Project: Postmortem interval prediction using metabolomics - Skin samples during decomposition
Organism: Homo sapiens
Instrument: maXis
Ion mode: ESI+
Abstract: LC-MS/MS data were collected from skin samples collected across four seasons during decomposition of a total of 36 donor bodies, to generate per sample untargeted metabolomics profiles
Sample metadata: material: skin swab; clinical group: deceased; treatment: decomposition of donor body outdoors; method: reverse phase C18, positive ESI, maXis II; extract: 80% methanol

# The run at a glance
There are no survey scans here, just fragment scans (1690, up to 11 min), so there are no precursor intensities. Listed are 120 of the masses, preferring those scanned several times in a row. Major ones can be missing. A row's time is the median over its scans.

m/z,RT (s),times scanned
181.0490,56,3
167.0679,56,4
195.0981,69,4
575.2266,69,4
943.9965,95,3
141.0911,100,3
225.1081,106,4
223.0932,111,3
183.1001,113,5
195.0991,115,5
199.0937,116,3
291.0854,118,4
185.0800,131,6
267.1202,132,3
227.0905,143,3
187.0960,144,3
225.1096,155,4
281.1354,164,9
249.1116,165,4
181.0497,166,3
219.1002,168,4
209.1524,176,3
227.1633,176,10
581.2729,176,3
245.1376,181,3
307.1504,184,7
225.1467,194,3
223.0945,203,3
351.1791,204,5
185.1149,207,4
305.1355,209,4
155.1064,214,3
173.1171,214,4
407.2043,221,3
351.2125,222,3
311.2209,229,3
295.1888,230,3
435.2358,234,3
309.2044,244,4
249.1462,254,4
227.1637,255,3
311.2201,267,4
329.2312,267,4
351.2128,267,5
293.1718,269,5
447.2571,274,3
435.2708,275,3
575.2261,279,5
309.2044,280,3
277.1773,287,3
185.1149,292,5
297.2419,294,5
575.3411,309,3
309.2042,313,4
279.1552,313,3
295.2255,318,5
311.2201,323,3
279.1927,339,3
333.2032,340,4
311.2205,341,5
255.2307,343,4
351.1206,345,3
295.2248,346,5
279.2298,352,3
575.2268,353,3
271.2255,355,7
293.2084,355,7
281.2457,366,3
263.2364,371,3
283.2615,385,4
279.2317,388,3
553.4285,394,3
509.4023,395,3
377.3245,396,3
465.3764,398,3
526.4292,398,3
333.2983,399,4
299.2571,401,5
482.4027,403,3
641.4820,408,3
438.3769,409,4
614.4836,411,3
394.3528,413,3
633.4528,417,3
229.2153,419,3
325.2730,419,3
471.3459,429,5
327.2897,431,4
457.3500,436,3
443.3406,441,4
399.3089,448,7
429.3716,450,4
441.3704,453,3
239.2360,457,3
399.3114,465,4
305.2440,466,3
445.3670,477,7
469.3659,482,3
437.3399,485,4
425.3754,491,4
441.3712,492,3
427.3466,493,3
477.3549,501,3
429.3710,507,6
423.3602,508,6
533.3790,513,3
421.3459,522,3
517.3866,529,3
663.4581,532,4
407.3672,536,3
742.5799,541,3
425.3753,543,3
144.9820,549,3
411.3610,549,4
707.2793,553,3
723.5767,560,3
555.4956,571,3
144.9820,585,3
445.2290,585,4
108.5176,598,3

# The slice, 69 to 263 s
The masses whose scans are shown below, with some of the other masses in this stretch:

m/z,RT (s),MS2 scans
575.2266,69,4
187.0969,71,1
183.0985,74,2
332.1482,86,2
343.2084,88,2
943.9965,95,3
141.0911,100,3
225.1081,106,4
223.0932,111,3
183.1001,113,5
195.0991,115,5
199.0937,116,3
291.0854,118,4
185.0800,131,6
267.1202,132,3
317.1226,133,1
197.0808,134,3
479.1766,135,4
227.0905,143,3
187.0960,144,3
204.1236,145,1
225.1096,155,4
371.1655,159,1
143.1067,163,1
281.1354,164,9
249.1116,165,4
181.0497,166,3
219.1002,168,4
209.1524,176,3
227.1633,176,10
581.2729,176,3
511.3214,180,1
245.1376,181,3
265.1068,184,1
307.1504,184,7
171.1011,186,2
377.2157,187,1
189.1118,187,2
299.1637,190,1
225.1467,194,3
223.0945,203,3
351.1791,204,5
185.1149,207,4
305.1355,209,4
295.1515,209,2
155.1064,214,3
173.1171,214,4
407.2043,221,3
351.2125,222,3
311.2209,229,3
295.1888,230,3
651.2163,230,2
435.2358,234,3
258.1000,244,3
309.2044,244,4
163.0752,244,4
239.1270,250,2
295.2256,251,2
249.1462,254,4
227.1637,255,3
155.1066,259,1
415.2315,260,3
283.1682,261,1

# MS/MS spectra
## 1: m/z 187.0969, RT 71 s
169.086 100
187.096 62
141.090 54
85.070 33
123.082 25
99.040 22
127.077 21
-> Ion C9H15O4+, likely [M+H]+ of C9H14O4; structure open.
Annotated peaks:
187.096 precursor
169.086 C9H13O3+ (H2O lost)
141.090 C8H13O2+ (CH2O2 lost)
127.077 C7H11O2+ (C2H4O2 lost)
123.082 C8H11O+ (CH2O2 + H2O lost)

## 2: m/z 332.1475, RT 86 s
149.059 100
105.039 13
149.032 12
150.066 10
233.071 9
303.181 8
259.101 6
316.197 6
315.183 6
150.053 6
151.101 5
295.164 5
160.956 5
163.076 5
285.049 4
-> Diethylene glycol dibenzoate, O=C(OCCOCCOC(=O)c1ccccc1)c1ccccc1; C18H18O5, [M+NH4]+. No standard was run. Likely class: Benzene and substituted derivatives.
Annotated peaks:
163.076 C10H11O2+
149.059 C9H9O2+ (*CCOC(=O)c1ccccc1)
Chance of each structure for C18H18O5 [M+NH4]+:
Diethylene glycol dibenzoate, O=C(OCCOCCOC(=O)c1ccccc1)c1ccccc1, p=0.92
something else, p=0.08

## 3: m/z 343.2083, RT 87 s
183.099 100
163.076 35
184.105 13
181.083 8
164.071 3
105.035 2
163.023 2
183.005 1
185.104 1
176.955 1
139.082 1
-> The ion is C16H32NaO6+.
Annotated peaks:
183.099 C8H16NaO3+
181.083 C8H14NaO3+
163.076 C10H11O2+

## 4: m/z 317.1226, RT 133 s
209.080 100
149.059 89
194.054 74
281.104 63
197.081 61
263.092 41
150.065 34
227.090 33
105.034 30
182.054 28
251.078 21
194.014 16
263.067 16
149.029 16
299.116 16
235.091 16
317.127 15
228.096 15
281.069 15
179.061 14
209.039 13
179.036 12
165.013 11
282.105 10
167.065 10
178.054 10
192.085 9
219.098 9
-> The ion is C14H21O8+. May be an in-source fragment.
Annotated peaks:
317.127 precursor
299.116 C14H19O7+ (H2O lost)
281.104 C14H17O6+ (2 H2O lost)
263.092 C14H15O5+ (3 H2O lost)
251.078 C9H15O8+ (C5H6 lost)
227.090 C11H15O5+ (C3H6O3 lost)
209.080 C11H13O4+
197.081 C10H13O4+
149.059 C9H9O2+
105.034 C7H5O+

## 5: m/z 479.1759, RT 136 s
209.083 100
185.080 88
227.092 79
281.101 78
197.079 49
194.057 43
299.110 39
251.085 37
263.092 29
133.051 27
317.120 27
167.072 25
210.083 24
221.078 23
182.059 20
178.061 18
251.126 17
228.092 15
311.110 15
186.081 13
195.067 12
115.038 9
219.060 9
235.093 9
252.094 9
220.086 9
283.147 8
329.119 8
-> C20H30O13, [M+H]+: Kelampayoside A or an isomer (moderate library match). COc1cc(OC2OC(COC3OCC(O)(CO)C3O)C(O)C(O)C2O)cc(OC)c1OC Could also be 2-[(3,4,5-trihydroxyoxan-2-yl)oxymethyl]-6-(3,4,5-trimethoxyphenoxy)oxane-3,4,5-triol (COc1cc(OC2OC(COC3OCC(O)C(O)C3O)C(O)C(O)C2O)cc(OC)c1OC). Compound class: Organooxygen compounds.
Annotated peaks:
311.110 C15H19O7+
299.110 C14H19O7+
281.101 C14H17O6+
263.092 C14H15O5+
227.092 C11H15O5+
209.083 C11H13O4+
197.079 C10H13O4+
195.067 C10H11O4+
185.080 C9H13O4+
133.051 C5H9O4+
115.038 C5H7O3+

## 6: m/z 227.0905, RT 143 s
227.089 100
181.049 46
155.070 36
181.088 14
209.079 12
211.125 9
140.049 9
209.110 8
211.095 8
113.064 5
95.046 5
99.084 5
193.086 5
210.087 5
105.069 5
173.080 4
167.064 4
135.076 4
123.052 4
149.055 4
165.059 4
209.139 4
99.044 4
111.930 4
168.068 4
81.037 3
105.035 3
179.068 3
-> The ion is C11H15O5+.
Annotated peaks:
227.089 precursor
209.079 C11H13O4+ (H2O lost)
181.088 C10H13O3+ (CH2O2 lost)
181.049 C9H9O4+ (C2H6O lost)
173.080 C8H13O4+ (C3H2O lost)
155.070 C8H11O3+ (C3H4O2 lost)
105.069 C8H9+
105.035 C7H5O+
99.044 C5H7O2+
Chance of each structure for C11H14O5 [M+H]+:
COc1cc(C(=O)CCO)cc(OC)c1O, p=0.29
something else, p=0.71

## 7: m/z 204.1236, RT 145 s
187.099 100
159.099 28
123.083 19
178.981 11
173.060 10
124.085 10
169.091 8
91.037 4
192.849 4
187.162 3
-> The ion is C9H18NO4+.
Annotated peaks:
187.099 C9H15O4+ (NH3 lost)
Chance of each structure for C9H14O4 [M+NH4]+:
3-pentyl-1,4-dioxane-2,5-dione, CCCCCC1OC(=O)COC1=O, p=0.05
3-methyl-6-(2-methylpropyl)-1,4-dioxane-2,5-dione, CC(C)CC1OC(=O)C(C)OC1=O, p=0.04
3-butyl-6-methyl-1,4-dioxane-2,5-dione, CCCCC1OC(=O)C(C)OC1=O, p=0.04
something else, p=0.87

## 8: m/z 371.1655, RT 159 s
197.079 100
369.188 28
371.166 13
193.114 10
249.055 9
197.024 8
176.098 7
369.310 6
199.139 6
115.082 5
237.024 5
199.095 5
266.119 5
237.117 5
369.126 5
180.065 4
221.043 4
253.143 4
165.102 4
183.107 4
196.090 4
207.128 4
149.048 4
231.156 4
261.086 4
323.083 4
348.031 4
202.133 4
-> The ion is C16H28NaO8+. Another ion of the same compound would help confirm this.
Annotated peaks:
371.166 precursor
249.055 C7H14NaO8+

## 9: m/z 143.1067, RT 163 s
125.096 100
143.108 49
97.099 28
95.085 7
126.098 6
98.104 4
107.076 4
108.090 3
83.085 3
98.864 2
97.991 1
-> Ion C8H15O2+, likely [M+H]+ of C8H14O2; structure open. Likely class: Lactones.
Annotated peaks:
143.108 precursor
125.096 C8H13O+ (H2O lost)
97.099 C7H13+ (CH2O2 lost)
95.085 C7H11+ (CH4O2 lost)
Chance of each structure for C8H14O2 [M+H]+:
CCCC1CCCC(=O)O1, p=0.29
gamma-Octanolactone, CCCCC1CCC(=O)O1, p=0.12
something else, p=0.59

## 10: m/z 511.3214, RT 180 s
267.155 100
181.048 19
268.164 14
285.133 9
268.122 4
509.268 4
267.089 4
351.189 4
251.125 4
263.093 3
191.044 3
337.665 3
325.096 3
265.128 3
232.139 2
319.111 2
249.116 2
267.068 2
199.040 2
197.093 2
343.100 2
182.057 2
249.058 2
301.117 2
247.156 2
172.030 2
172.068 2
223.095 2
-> The ion is C26H48NaO8+.
Annotated peaks:
267.155 C13H24NaO4+

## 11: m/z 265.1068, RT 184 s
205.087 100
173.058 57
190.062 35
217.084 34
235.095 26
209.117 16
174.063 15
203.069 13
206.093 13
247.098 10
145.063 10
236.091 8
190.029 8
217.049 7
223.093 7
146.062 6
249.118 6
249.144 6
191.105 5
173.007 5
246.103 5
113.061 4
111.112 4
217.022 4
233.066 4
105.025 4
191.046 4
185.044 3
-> The ion is C14H17O5+.
Annotated peaks:
247.098 C14H15O4+ (H2O lost)
235.095 C13H15O4+ (CH2O lost)
217.084 C13H13O3+ (CH4O2 lost)
217.049 C12H9O4+
209.117 C12H17O3+ (C2O2 lost)
205.087 C12H13O3+ (C2H4O2 lost)
203.069 C12H11O3+ (C2H6O2 lost)
191.105 C12H15O2+ (C2H2O3 lost)
173.058 C11H9O2+ (C3H8O3 lost)
145.063 C10H9O+
113.061 C6H9O2+
Chance of each structure for C14H16O5 [M+H]+:
COC(=O)C=CC=Cc1cc(OC)c(O)c(OC)c1, p=0.13
something else, p=0.87

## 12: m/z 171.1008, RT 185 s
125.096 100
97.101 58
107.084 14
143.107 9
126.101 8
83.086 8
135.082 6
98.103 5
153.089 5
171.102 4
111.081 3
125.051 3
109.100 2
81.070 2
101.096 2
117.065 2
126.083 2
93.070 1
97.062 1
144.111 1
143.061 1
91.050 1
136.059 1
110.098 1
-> The ion is C9H15O3+.
Annotated peaks:
171.102 precursor
143.107 C8H15O2+ (CO lost)
135.082 C9H11O+ (2 H2O lost)
125.096 C8H13O+ (CH2O2 lost)
107.084 C8H11+ (CH2O2 + H2O lost)
97.101 C7H13+ (C2H2O3 lost)
83.086 C6H11+ (C3H4O3 lost)

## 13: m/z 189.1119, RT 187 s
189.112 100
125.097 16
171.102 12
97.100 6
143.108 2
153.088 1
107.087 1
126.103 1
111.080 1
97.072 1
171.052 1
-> [M+H]+, C9H16O4, O=C(O)CCCCCCCC(=O)O, Azelaic acid [level 2] In shorthand, FA 9:1;O2. (Lipids and lipid-like molecules > Fatty Acyls).
Annotated peaks:
189.112 precursor
171.102 C9H15O3+ (H2O lost)
143.108 C8H15O2+ (CH2O2 lost)
125.097 C8H13O+ (CH2O2 + H2O lost)
107.087 C8H11+
97.100 C7H13+ (C2H4O4 lost)

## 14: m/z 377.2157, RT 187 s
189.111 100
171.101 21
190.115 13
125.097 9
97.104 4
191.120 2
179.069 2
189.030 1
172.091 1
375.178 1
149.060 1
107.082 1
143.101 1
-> Comes out with scan 13, and together they fit one molecule, C9H16O4, as [M+H]+ there and [2M+H]+ here. So this ion is probably C18H33O8+.
Annotated peaks:
189.111 C9H17O4+
171.101 C9H15O3+
125.097 C8H13O+

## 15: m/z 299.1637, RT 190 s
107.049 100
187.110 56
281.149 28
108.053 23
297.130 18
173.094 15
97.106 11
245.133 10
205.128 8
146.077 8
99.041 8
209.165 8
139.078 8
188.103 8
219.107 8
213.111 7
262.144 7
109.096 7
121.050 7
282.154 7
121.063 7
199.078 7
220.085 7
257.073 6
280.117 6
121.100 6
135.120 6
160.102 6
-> The ion is C19H23O3+.
Annotated peaks:
245.133 C19H17+ (3 H2O lost)
187.110 C13H15O+
121.100 C9H13+
107.049 C7H7O+

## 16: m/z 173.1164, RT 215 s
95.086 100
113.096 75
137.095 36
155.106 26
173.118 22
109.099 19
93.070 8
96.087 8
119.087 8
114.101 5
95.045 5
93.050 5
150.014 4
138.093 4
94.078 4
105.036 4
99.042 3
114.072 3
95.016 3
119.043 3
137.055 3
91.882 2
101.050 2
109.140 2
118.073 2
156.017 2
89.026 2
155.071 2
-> Ion C9H17O3+, likely [M+H]+ of C9H16O3; structure open.
Annotated peaks:
173.118 precursor
155.106 C9H15O2+ (H2O lost)
137.095 C9H13O+ (2 H2O lost)
119.087 C9H11+ (3 H2O lost)
113.096 C7H13O+ (C2H4O2 lost)
95.086 C7H11+ (C2H6O3 lost)
93.070 C7H9+

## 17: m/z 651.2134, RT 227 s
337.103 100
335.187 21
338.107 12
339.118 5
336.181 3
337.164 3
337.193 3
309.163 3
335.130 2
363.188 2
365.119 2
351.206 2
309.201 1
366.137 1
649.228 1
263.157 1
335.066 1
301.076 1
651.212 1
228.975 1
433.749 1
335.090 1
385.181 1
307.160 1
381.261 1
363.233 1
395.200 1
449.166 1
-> The ion is C36H36NaO10+.
Annotated peaks:
335.187 C19H27O5+

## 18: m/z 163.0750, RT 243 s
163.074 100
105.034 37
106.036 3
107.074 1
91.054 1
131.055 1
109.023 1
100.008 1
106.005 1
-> The ion is C10H11O2+. May be an in-source fragment.
Annotated peaks:
163.074 precursor
105.034 C7H5O+ (C3H6O lost)

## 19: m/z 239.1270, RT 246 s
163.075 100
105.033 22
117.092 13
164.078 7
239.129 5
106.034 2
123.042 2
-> Ion C13H19O4+, likely [M+H]+ of C13H18O4; structure open. Likely class: Benzene and substituted derivatives.
Annotated peaks:
239.129 precursor
163.075 C10H11O2+ (C3H8O2 lost)
117.092 C6H13O2+
105.033 C7H5O+

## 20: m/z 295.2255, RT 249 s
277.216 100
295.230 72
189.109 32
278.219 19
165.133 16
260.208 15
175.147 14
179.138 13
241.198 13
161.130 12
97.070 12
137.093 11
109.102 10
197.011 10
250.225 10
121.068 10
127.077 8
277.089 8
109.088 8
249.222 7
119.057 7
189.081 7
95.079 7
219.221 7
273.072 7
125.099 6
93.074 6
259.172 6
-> The ion is C18H31O3+.
Annotated peaks:
295.230 precursor
277.216 C18H29O2+ (H2O lost)
249.222 C17H29O+ (CH2O2 lost)
241.198 C18H25+ (3 H2O lost)
175.147 C13H19+
127.077 C7H11O2+
109.102 C8H13+

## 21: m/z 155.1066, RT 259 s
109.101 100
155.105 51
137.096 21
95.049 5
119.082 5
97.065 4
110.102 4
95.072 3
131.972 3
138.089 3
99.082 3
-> The ion is C9H15O2+.
Annotated peaks:
155.105 precursor
137.096 C9H13O+ (H2O lost)
109.101 C8H13+ (CH2O2 lost)
97.065 C6H9O+ (C3H6O lost)
95.049 C6H7O+ (C3H8O lost)

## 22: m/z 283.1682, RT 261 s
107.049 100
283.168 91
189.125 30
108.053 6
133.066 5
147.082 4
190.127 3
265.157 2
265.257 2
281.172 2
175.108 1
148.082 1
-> The ion is C19H23O2+.
Annotated peaks:
283.168 precursor
147.082 C10H11O+
133.066 C9H9O+
107.049 C7H7O+
Chance of each structure for C19H24O3 [M+H-H2O]+:
Centrolobol, Oc1ccc(CCCCC(O)CCc2ccc(O)cc2)cc1, p=0.10
something else, p=0.90

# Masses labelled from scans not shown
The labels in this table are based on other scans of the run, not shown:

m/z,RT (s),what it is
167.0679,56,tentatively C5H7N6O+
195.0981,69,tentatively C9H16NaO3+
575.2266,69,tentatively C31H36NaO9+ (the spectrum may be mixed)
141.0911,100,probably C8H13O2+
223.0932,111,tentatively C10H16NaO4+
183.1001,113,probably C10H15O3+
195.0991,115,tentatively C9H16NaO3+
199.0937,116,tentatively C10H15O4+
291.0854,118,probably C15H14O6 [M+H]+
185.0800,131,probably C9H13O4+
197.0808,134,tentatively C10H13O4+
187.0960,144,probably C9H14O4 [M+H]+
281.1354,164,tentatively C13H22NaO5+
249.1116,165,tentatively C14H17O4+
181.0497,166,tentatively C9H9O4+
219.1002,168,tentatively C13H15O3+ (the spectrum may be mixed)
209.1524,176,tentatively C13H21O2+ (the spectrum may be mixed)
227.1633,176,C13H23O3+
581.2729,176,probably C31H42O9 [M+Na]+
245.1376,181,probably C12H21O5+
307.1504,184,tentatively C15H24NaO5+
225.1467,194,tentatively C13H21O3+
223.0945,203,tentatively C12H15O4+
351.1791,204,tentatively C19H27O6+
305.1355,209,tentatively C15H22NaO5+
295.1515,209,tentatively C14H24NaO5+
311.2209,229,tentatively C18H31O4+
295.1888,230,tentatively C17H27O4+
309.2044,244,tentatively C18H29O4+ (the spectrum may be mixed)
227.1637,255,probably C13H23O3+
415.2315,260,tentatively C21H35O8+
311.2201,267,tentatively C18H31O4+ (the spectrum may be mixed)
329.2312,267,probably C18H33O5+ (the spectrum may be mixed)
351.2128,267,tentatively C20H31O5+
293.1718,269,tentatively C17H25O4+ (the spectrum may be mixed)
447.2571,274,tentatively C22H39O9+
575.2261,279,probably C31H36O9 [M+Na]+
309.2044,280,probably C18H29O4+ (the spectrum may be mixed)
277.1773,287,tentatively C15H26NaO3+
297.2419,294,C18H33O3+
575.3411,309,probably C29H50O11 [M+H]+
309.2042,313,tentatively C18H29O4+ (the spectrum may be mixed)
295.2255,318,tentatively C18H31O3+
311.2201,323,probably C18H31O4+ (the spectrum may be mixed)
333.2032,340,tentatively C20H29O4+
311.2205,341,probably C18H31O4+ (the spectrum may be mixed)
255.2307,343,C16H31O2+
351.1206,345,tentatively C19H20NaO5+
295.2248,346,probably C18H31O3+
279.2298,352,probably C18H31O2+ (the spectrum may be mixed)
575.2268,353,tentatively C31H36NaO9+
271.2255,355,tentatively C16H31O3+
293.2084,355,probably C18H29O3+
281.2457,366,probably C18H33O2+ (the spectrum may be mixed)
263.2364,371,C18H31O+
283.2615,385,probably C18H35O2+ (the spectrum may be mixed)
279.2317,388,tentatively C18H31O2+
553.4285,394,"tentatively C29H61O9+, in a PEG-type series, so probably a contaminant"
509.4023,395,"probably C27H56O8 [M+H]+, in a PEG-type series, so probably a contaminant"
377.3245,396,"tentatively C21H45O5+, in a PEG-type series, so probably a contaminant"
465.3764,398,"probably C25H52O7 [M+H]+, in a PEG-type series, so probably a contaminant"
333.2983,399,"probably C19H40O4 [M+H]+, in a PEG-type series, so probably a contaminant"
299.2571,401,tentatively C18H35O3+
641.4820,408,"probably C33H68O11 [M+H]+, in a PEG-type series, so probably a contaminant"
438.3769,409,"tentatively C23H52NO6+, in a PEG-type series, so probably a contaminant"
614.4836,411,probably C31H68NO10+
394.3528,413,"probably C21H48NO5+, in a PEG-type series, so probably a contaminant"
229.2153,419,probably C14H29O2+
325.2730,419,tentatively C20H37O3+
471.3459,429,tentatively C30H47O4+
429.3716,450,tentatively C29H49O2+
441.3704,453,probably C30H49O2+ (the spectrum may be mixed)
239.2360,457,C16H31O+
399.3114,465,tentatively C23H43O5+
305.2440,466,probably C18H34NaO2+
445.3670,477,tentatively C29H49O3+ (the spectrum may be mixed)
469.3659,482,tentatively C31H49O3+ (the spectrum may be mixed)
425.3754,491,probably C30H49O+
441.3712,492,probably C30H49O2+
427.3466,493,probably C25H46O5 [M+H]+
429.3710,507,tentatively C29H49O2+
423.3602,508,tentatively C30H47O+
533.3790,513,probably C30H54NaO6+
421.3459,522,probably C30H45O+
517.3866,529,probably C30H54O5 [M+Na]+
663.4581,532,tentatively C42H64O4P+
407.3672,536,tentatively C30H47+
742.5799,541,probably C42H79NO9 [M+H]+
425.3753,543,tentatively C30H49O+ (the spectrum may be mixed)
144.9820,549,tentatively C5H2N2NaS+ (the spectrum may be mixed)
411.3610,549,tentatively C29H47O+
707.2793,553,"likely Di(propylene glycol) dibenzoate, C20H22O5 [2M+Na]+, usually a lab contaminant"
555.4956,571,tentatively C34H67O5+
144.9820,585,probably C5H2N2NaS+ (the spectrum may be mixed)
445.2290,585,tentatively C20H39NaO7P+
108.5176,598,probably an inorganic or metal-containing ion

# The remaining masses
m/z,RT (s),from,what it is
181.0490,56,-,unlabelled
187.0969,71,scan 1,probably C9H14O4 [M+H]+
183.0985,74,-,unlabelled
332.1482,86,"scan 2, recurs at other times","Diethylene glycol dibenzoate, C18H18O5 [M+NH4]+, usually a lab contaminant (perhaps background, or a peak's tail)"
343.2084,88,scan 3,C16H32NaO6+
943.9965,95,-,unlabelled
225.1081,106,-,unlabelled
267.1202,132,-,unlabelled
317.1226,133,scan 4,C14H21O8+
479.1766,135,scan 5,"tentatively Kelampayoside A or an isomer, C20H30O13 [M+H]+"
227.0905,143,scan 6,C11H15O5+
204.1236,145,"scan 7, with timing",probably [M+NH4]+ of the molecule that gives 187.0960 (C9H14O4)
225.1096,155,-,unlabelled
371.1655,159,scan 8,probably C16H28NaO8+
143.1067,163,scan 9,probably C8H14O2 [M+H]+
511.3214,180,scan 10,C26H48NaO8+
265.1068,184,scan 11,C14H17O5+
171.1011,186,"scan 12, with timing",probably [M+H-H2O]+ of the molecule that gives 189.1118 (putatively Azelaic acid)
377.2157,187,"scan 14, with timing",probably [2M+H]+ of the molecule that gives 189.1118 (putatively Azelaic acid)
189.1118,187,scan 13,"putatively Azelaic acid, C9H16O4 [M+H]+"
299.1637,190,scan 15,C19H23O3+
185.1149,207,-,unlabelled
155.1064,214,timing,probably [M+H-H2O]+ of the molecule that gives 173.1171 (C9H16O3)
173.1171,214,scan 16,probably C9H16O3 [M+H]+
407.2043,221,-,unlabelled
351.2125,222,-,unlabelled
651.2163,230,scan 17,C36H36NaO10+
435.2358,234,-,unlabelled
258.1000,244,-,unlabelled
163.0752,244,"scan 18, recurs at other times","C10H11O2+ (perhaps background, or a peak's tail)"
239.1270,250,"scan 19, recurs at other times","probably C13H18O4 [M+H]+ (perhaps background, or a peak's tail)"
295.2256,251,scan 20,C18H31O3+
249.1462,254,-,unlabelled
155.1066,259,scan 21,C9H15O2+
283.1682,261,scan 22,C19H23O2+
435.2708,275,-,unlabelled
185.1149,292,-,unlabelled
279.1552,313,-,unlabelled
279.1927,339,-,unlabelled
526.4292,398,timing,"probably [M+NH4]+ of the molecule that gives 509.4023 (C27H56O8), in a PEG-type series, so probably a contaminant"
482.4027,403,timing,"probably [M+NH4]+ of the molecule that gives 465.3764 (C25H52O7), in a PEG-type series, so probably a contaminant"
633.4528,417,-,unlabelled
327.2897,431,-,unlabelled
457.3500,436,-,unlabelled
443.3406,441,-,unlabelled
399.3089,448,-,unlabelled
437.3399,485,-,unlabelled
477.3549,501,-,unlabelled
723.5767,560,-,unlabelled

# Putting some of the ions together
- At 144 s, 2 masses probably come from one molecule, C9H14O4: 187.0960 [M+H]+ and 204.1236 [M+NH4]+.
- At 187 s, 3 masses probably come from one molecule, putatively Azelaic acid (C9H16O4): 189.1118 [M+H]+, 171.1011 [M+H-H2O]+ and 377.2157 [2M+H]+.
- At 214 s, 2 masses probably come from one molecule, C9H16O3: 173.1171 [M+H]+ and 155.1064 [M+H-H2O]+.
- At 395 s, 2 masses probably come from one molecule, C27H56O8, in a PEG-type series, so probably a contaminant: 509.4023 [M+H]+ and 526.4292 [M+NH4]+.
- At 398 s, 2 masses probably come from one molecule, C25H52O7, in a PEG-type series, so probably a contaminant: 465.3764 [M+H]+ and 482.4027 [M+NH4]+.